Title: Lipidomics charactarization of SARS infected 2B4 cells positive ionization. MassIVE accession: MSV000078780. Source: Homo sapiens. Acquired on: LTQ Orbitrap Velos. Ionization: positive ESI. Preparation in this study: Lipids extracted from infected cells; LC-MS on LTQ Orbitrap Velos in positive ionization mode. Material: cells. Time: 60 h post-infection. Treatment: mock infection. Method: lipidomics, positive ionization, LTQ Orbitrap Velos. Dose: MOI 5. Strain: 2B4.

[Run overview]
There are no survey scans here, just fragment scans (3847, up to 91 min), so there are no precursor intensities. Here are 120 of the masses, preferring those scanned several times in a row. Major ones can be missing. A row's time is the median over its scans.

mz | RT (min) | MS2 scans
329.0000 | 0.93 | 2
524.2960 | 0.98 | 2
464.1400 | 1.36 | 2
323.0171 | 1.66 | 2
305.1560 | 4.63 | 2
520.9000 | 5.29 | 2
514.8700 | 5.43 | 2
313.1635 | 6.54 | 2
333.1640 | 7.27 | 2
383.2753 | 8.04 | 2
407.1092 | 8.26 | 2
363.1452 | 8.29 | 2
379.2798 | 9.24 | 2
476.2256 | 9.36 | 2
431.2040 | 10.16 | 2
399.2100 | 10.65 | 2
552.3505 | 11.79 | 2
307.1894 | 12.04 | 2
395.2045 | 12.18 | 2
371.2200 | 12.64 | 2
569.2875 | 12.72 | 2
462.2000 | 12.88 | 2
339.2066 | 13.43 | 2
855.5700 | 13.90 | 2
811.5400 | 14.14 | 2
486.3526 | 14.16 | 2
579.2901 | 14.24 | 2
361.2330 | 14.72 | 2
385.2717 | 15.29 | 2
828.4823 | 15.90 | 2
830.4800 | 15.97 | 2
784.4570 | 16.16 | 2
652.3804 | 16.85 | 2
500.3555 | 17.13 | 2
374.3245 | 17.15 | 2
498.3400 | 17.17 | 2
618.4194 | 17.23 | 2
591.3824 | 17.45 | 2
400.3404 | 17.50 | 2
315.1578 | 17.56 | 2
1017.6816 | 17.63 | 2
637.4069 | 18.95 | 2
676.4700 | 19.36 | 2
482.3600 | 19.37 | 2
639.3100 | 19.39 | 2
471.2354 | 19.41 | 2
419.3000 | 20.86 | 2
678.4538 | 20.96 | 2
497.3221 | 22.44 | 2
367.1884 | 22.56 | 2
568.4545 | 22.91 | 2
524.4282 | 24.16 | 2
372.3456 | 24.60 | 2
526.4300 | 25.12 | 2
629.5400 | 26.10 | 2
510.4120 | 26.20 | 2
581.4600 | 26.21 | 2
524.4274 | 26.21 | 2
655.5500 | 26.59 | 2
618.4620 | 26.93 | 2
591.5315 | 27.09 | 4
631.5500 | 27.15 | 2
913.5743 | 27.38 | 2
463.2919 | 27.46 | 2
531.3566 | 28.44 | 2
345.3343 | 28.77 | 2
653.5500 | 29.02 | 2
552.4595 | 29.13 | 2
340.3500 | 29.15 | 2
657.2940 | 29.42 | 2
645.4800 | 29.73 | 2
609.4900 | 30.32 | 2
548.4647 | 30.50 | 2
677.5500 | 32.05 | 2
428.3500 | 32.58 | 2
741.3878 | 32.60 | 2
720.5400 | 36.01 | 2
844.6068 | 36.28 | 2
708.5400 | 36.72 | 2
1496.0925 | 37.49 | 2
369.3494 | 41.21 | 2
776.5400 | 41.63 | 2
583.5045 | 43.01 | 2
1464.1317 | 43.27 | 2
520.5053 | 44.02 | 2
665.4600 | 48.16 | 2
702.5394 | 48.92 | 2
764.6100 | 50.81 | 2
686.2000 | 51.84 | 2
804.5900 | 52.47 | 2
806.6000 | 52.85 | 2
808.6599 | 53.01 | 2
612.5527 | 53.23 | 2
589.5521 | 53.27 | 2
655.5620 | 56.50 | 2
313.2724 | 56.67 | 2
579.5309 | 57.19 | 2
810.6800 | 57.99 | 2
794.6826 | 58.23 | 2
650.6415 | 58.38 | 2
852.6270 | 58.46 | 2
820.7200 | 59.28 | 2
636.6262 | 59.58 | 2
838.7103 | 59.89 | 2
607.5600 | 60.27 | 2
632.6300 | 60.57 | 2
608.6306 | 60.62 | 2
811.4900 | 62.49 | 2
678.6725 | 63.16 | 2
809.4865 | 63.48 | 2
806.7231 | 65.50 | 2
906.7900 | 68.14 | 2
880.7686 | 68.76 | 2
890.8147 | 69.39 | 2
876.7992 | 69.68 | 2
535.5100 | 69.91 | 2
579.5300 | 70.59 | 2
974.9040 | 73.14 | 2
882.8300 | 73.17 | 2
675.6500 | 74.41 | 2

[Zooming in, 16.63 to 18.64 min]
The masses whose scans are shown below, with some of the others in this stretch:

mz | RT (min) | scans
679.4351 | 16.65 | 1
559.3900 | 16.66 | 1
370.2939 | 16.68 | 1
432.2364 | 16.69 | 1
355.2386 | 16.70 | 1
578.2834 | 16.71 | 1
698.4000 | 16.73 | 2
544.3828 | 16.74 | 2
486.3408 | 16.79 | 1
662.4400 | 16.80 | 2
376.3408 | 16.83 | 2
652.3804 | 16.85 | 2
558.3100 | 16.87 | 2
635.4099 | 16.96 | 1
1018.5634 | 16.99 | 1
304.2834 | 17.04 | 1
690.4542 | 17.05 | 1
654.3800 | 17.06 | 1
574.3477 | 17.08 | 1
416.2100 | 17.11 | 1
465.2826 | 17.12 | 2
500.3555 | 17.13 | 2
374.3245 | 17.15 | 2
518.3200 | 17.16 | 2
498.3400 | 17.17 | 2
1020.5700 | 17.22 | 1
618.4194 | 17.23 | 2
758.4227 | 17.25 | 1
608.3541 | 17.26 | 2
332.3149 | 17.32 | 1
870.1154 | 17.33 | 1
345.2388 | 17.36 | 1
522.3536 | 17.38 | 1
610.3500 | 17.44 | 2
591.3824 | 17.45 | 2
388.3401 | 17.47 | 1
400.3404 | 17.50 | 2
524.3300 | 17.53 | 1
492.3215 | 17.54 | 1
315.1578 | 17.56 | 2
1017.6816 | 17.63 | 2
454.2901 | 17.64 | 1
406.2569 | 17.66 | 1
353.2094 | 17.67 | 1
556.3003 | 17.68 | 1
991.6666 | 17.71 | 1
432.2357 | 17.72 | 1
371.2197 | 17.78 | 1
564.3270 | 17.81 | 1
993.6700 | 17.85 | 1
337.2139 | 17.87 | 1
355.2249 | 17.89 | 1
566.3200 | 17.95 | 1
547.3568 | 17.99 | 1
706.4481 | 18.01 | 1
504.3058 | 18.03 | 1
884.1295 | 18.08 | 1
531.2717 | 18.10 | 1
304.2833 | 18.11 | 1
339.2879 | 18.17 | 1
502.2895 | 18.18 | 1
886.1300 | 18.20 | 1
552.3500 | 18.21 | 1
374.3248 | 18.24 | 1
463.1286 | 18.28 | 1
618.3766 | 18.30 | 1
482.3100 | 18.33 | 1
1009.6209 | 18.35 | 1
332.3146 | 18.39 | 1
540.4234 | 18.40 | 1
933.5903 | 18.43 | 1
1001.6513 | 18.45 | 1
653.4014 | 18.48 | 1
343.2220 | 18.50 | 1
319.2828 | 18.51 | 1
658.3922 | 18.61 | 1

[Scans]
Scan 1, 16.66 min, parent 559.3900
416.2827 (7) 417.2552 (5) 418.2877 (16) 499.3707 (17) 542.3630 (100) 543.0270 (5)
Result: Neutral losses: NH3 to 542.3630, C2H4O2 to 499.3707. Formula candidates: C33H55N2O3S+ 0.15. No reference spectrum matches.

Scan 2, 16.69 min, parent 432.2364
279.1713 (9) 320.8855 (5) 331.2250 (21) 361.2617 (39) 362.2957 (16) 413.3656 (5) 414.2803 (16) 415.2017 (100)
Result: Ion formula probably C24H34NO6+. A better scan would help confirm this.

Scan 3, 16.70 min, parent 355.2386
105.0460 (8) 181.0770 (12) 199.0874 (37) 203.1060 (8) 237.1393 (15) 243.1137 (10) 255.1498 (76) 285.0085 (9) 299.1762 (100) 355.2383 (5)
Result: Likely calcium adduct ion: CaC18H37NO3+. (p = 0.71)

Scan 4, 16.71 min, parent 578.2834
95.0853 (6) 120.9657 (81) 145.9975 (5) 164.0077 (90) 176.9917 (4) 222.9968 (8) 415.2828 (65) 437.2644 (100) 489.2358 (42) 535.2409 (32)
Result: Ion formula probably C28H46NNaO8P+.
Peak formulas, by exact mass:
- 95.0853 C7H11+
- 145.9975 C2H6NNaO3P+
- 164.0077 C2H8NNaO4P+
- 176.9917 C3H7NaO5P+
- 222.9968 C4H9NaO7P+
- 415.2828 C26H39O4+ (loss of C2H7NNaO4P)
- 437.2644 C26H38NaO4+ (loss of C2H8NO4P)
- 535.2409 C26H41NaO8P+ (loss of C2H5N)

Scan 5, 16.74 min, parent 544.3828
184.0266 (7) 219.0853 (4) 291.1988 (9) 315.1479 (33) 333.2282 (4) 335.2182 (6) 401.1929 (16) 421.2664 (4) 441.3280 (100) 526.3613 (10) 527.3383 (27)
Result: Ion formula probably C29H54NO8+. A better scan would help confirm this.

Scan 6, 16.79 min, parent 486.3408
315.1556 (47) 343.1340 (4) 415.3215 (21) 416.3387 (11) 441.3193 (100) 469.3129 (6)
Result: Likely formula C26H44O7 ([M+NH4]+, ion C26H48NO7+). A better scan would help confirm this. (p = 0.80).
Peak formulas, by exact mass:
- 441.3193 C25H45O6+ (loss of CH3NO)
- 469.3129 C26H45O7+ (loss of NH3)
Candidates for C26H44O7 [M+NH4]+, with the chance of each:
- CCCCCCCCCc1ccc(OCCOCCOCCOCCOCCC(=O)O)cc1, p=0.39
- something else, p=0.61

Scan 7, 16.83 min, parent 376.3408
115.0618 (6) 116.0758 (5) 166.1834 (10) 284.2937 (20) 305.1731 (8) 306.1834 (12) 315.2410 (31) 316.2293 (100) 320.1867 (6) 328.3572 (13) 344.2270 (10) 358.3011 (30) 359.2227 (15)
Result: Composition C21H46NO4+; not identified further. A better scan would help confirm this.

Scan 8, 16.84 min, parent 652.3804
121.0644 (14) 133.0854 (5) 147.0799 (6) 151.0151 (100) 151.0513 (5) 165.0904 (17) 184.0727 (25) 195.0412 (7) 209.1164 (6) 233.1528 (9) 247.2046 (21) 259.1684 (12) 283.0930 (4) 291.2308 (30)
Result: Fragments with one fitting formula: 121.0644 C8H9O+. Formula candidates: C31H59NO11P+ 0.26. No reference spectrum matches.

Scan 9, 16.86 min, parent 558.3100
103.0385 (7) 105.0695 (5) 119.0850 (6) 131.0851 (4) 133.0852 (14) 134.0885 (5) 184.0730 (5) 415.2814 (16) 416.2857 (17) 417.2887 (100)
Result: Fragments with one fitting formula: 119.0850 C9H11+, 103.0385 C4H7O3+. No confident formula. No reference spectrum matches.

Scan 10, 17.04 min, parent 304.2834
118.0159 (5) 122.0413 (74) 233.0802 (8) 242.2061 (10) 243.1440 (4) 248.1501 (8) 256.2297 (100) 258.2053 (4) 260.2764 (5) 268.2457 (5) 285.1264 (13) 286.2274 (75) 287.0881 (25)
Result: Composition C17H38NO3+; not identified further. A better scan would help confirm this. Some main peaks are unassigned, so the spectrum may be mixed.

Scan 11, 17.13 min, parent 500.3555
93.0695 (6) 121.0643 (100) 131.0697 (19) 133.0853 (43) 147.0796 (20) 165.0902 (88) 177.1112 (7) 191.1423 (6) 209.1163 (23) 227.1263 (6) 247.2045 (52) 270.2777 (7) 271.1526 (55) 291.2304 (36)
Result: [M+NH4]+ of C27H46O7; a weak lead is CCCCCCCCCc1ccc(OCCOCCOCCOCCOCCC(=O)OC)cc1 or something close to it. (p = 0.52).
Peak formulas, by exact mass:
- 93.0695 C7H9+
- 121.0643 C8H9O+
- 131.0697 C6H11O3+
- 147.0796 C10H11O+
- 165.0902 C10H13O2+
- 191.1423 C13H19O+
- 209.1163 C12H17O3+
- 227.1263 C12H19O4+
- 247.2045 C17H27O+
- 270.2777 C17H36NO+
- 271.1526 C14H23O5+
- 291.2304 C19H31O2+
Candidates for C27H46O7 [M+NH4]+, with the chance of each:
- CCCCCCCCCc1ccc(OCCOCCOCCOCCOCCC(=O)OC)cc1, p=0.41
- CCCCCCCCCc1ccc(OCCOCCOCCOCCOCCCC(=O)O)cc1, p=0.04
- something else, p=0.55

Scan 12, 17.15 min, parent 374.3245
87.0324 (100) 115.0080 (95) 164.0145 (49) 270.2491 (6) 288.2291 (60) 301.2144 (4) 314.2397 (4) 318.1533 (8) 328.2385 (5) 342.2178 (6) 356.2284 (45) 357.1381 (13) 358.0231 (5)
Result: Ion formula probably C21H44NO4+.

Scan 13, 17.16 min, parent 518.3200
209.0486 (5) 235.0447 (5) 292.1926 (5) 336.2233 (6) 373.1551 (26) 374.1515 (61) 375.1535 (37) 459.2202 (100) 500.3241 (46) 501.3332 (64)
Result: Ion formula probably C26H49NO7P+. A better scan would help confirm this. Some main peaks are unassigned, so the spectrum may be mixed.

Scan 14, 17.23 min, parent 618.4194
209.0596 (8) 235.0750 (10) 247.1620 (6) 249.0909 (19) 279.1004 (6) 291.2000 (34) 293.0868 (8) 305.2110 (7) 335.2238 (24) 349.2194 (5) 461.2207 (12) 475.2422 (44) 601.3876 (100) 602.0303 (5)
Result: Composition C32H60NO10+; not identified further. A better scan would help confirm this.

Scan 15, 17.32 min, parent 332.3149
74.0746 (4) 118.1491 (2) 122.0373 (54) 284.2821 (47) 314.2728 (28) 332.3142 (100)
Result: Ion formula probably C19H42NO3+. A better scan would help confirm this.

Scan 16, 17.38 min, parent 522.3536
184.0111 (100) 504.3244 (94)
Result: Ion formula probably C26H53NO7P+. A better scan would help confirm this.

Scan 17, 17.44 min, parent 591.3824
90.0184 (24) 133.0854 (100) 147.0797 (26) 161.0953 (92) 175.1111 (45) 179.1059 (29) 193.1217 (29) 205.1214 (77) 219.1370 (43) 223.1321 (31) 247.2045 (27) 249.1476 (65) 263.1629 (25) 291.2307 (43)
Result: Fragments with one fitting formula: 133.0854 C6H13O3+. Formula candidates: C29H55N2O10+ 0.45. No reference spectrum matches.

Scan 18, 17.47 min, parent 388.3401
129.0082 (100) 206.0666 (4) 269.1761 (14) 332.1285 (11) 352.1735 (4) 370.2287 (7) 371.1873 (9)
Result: Ion formula probably C22H46NO4+. A better scan would help confirm this. Some main peaks are unassigned, so the spectrum may be mixed.

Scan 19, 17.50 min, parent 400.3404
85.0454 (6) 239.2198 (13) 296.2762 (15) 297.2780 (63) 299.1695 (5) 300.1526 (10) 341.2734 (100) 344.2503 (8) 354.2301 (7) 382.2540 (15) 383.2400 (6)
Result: Composition C23H46NO4+; not identified further. Some main peaks are unassigned, so the spectrum may be mixed.

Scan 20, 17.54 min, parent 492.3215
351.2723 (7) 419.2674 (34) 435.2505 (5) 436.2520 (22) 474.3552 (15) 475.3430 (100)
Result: Ion formula probably C28H47NO4P+. A better scan would help confirm this. Some main peaks are unassigned, so the spectrum may be mixed.

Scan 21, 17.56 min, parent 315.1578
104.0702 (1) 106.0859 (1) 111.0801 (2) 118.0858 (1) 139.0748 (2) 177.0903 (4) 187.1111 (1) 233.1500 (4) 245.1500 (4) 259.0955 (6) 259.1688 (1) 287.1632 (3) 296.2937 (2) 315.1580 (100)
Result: Ion formula probably C19H23O4+. A better scan would help confirm this. (p = 0.83).
Peak formulas, by exact mass:
- 111.0801 C7H11O+
- 139.0748 C8H11O2+ (loss of C11H12O2)
- 177.0903 C11H13O2+ (loss of C8H10O2)
- 187.1111 C13H15O+ (loss of C6H8O3)
- 259.0955 C15H15O4+ (loss of C4H8)
- 259.1688 C17H23O2+ (loss of C2O2)
- 287.1632 C18H23O3+ (loss of CO)
- 315.1580 C19H23O4+ precursor

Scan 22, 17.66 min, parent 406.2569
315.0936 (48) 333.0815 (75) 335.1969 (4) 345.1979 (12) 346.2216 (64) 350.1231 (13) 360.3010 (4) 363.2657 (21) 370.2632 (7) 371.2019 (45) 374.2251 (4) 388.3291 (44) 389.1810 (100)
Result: Ion formula probably C23H36NO5+. A better scan would help confirm this. Some main peaks are unassigned, so the spectrum may be mixed.

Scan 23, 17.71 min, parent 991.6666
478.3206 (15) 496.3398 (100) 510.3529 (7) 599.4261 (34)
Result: Composition C48H101N2O14P2+; not identified further. A better scan would help confirm this. (p = 0.96).
Peak formulas, by exact mass:
- 510.3529 C25H53NO7P+

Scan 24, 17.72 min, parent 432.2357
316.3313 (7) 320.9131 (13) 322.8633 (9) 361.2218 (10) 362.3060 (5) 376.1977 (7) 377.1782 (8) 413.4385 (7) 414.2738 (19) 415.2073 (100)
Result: Ion formula probably C24H34NO6+.

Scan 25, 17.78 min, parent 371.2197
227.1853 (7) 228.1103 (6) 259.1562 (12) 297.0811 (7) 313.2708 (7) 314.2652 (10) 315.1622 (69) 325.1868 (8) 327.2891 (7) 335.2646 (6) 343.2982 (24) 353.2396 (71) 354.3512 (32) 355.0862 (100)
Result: Ion formula probably C23H31O4+. A better scan would help confirm this. Some main peaks are unassigned, so the spectrum may be mixed.

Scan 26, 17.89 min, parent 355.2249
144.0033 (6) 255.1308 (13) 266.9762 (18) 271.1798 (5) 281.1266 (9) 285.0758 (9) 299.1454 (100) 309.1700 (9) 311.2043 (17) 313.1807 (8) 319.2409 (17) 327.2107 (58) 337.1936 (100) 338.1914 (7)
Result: Ion formula probably C23H31O3+. A better scan would help confirm this. Some main peaks are unassigned, so the spectrum may be mixed.

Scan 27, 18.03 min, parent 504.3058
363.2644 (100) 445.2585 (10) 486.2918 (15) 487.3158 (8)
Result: Composition C25H47NO7P+; not identified further. (p = 0.98). Likely class: Glycerophospholipids. A better scan would help confirm this.
Peak formulas, by exact mass:
- 363.2644 C19H40O4P+ (loss of C6H7NO3)

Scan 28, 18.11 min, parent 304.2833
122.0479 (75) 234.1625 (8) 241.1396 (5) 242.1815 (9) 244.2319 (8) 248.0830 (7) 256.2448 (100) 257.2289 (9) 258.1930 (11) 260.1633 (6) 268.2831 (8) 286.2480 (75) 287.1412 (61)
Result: Ion formula probably C17H38NO3+. A better scan would help confirm this. Some main peaks are unassigned, so the spectrum may be mixed.

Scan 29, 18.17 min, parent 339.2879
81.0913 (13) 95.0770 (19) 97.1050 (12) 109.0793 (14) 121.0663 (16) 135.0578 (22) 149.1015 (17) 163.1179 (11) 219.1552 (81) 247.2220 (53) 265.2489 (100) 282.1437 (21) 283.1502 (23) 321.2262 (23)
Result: Composition C21H39O3+; not identified further. A better scan would help confirm this. Some main peaks are unassigned, so the spectrum may be mixed.

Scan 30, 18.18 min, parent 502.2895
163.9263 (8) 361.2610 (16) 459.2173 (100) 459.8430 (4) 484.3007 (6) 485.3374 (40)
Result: Ion formula probably C23H46NNaO7P+. A better scan would help confirm this. Some main peaks are unassigned, so the spectrum may be mixed.

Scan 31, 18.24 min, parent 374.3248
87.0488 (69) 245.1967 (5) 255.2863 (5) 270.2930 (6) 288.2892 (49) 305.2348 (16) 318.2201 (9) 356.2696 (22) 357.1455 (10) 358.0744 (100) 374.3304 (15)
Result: Ion formula probably C21H44NO4+. Some main peaks are unassigned, so the spectrum may be mixed.

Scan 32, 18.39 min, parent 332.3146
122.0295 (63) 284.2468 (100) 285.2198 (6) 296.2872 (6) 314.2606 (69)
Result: Composition C19H42NO3+; not identified further. A better scan would help confirm this.

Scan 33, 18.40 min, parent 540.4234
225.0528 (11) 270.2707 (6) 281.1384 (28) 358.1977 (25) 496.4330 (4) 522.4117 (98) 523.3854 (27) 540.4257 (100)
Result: Ion formula probably C31H58NO6+. (p = 0.77).
Peak formulas, by exact mass:
- 281.1384 C15H21O5+
- 496.4330 C30H58NO4+ (loss of CO2)
- 522.4117 C31H56NO5+ (loss of H2O)
- 540.4257 C31H58NO6+ precursor

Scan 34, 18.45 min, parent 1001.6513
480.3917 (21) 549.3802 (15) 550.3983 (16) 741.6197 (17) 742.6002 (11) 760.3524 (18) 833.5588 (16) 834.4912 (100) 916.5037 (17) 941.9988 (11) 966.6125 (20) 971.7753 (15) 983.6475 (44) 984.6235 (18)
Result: Neutral losses: NH3 to 984.6235, H2O + NH3 to 966.6125. No confident formula. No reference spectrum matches.

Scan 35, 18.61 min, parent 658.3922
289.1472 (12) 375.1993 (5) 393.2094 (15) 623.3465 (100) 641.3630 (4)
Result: Composition C37H56NO9+; not identified further. A better scan would help confirm this.

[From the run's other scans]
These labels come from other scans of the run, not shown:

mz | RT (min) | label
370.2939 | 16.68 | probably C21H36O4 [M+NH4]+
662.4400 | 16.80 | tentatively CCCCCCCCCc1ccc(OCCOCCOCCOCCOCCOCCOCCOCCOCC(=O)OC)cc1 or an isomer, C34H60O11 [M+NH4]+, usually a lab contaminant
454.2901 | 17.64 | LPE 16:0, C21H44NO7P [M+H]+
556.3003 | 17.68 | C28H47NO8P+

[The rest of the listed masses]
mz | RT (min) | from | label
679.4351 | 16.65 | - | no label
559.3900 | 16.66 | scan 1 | no label
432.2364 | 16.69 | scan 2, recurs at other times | tentatively C24H34NO6+ (perhaps background, or a peak's tail)
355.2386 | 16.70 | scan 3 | probably a calcium adduct ion
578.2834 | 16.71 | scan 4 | tentatively C28H46NNaO8P+
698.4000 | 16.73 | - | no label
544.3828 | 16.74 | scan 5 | tentatively C29H54NO8+
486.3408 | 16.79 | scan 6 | probably C26H44O7 [M+NH4]+
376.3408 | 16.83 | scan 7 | probably C21H46NO4+
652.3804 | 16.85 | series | probably an ethoxylated polymer, one of a series with steps of C2H4O
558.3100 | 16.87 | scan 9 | no label
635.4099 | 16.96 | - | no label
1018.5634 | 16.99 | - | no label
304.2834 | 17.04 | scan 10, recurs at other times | probably C17H38NO3+ (the spectrum may be mixed) (perhaps background, or a peak's tail)
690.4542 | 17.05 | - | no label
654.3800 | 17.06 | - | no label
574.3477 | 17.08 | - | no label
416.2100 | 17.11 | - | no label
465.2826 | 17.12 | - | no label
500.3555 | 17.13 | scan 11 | tentatively CCCCCCCCCc1ccc(OCCOCCOCCOCCOCCC(=O)OC)cc1 or an isomer, C27H46O7 [M+NH4]+, usually a lab contaminant
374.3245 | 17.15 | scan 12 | tentatively C21H44NO4+
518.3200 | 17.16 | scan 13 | tentatively C26H49NO7P+ (the spectrum may be mixed)
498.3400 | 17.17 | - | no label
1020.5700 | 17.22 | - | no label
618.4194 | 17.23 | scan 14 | probably C32H60NO10+
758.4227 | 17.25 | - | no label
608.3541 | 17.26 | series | probably an ethoxylated polymer, one of a series with steps of C2H4O
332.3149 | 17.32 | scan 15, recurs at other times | tentatively C19H42NO3+ (perhaps background, or a peak's tail)
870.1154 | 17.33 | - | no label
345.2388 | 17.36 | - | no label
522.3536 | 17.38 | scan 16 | tentatively C26H53NO7P+
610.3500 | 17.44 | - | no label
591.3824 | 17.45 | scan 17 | no label
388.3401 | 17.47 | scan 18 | tentatively C22H46NO4+ (the spectrum may be mixed)
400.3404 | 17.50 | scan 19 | probably C23H46NO4+ (the spectrum may be mixed)
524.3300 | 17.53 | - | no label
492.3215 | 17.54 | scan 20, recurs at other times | tentatively C28H47NO4P+ (the spectrum may be mixed) (perhaps background, or a peak's tail)
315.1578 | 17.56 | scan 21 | tentatively C19H23O4+
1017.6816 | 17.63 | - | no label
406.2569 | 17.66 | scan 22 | tentatively C23H36NO5+ (the spectrum may be mixed)
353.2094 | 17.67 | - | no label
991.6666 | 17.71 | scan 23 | probably C48H101N2O14P2+
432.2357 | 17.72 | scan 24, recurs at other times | tentatively C24H34NO6+ (perhaps background, or a peak's tail)
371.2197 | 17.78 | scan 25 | tentatively C23H31O4+ (the spectrum may be mixed)
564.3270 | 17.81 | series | probably an ethoxylated polymer, one of a series with steps of C2H4O
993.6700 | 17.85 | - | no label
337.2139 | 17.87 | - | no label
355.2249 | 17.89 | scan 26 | tentatively C23H31O3+ (the spectrum may be mixed)
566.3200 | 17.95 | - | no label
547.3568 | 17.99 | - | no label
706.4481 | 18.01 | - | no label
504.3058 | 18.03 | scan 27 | probably C25H47NO7P+
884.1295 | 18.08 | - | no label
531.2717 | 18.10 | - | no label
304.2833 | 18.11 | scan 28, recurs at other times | tentatively C17H38NO3+ (the spectrum may be mixed) (perhaps background, or a peak's tail)
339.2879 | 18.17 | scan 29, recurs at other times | probably C21H39O3+ (the spectrum may be mixed) (perhaps background, or a peak's tail)
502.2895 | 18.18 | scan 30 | tentatively C23H46NNaO7P+ (the spectrum may be mixed)
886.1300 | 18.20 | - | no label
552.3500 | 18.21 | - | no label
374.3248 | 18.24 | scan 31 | tentatively C21H44NO4+ (the spectrum may be mixed)
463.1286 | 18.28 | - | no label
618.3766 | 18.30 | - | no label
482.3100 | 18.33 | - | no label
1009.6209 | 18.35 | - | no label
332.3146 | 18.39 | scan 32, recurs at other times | probably C19H42NO3+ (perhaps background, or a peak's tail)
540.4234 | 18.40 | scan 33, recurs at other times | tentatively C31H58NO6+ (perhaps background, or a peak's tail)
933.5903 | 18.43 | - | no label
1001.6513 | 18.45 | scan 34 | no label
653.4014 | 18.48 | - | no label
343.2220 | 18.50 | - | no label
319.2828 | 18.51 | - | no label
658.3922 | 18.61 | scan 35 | probably C37H56NO9+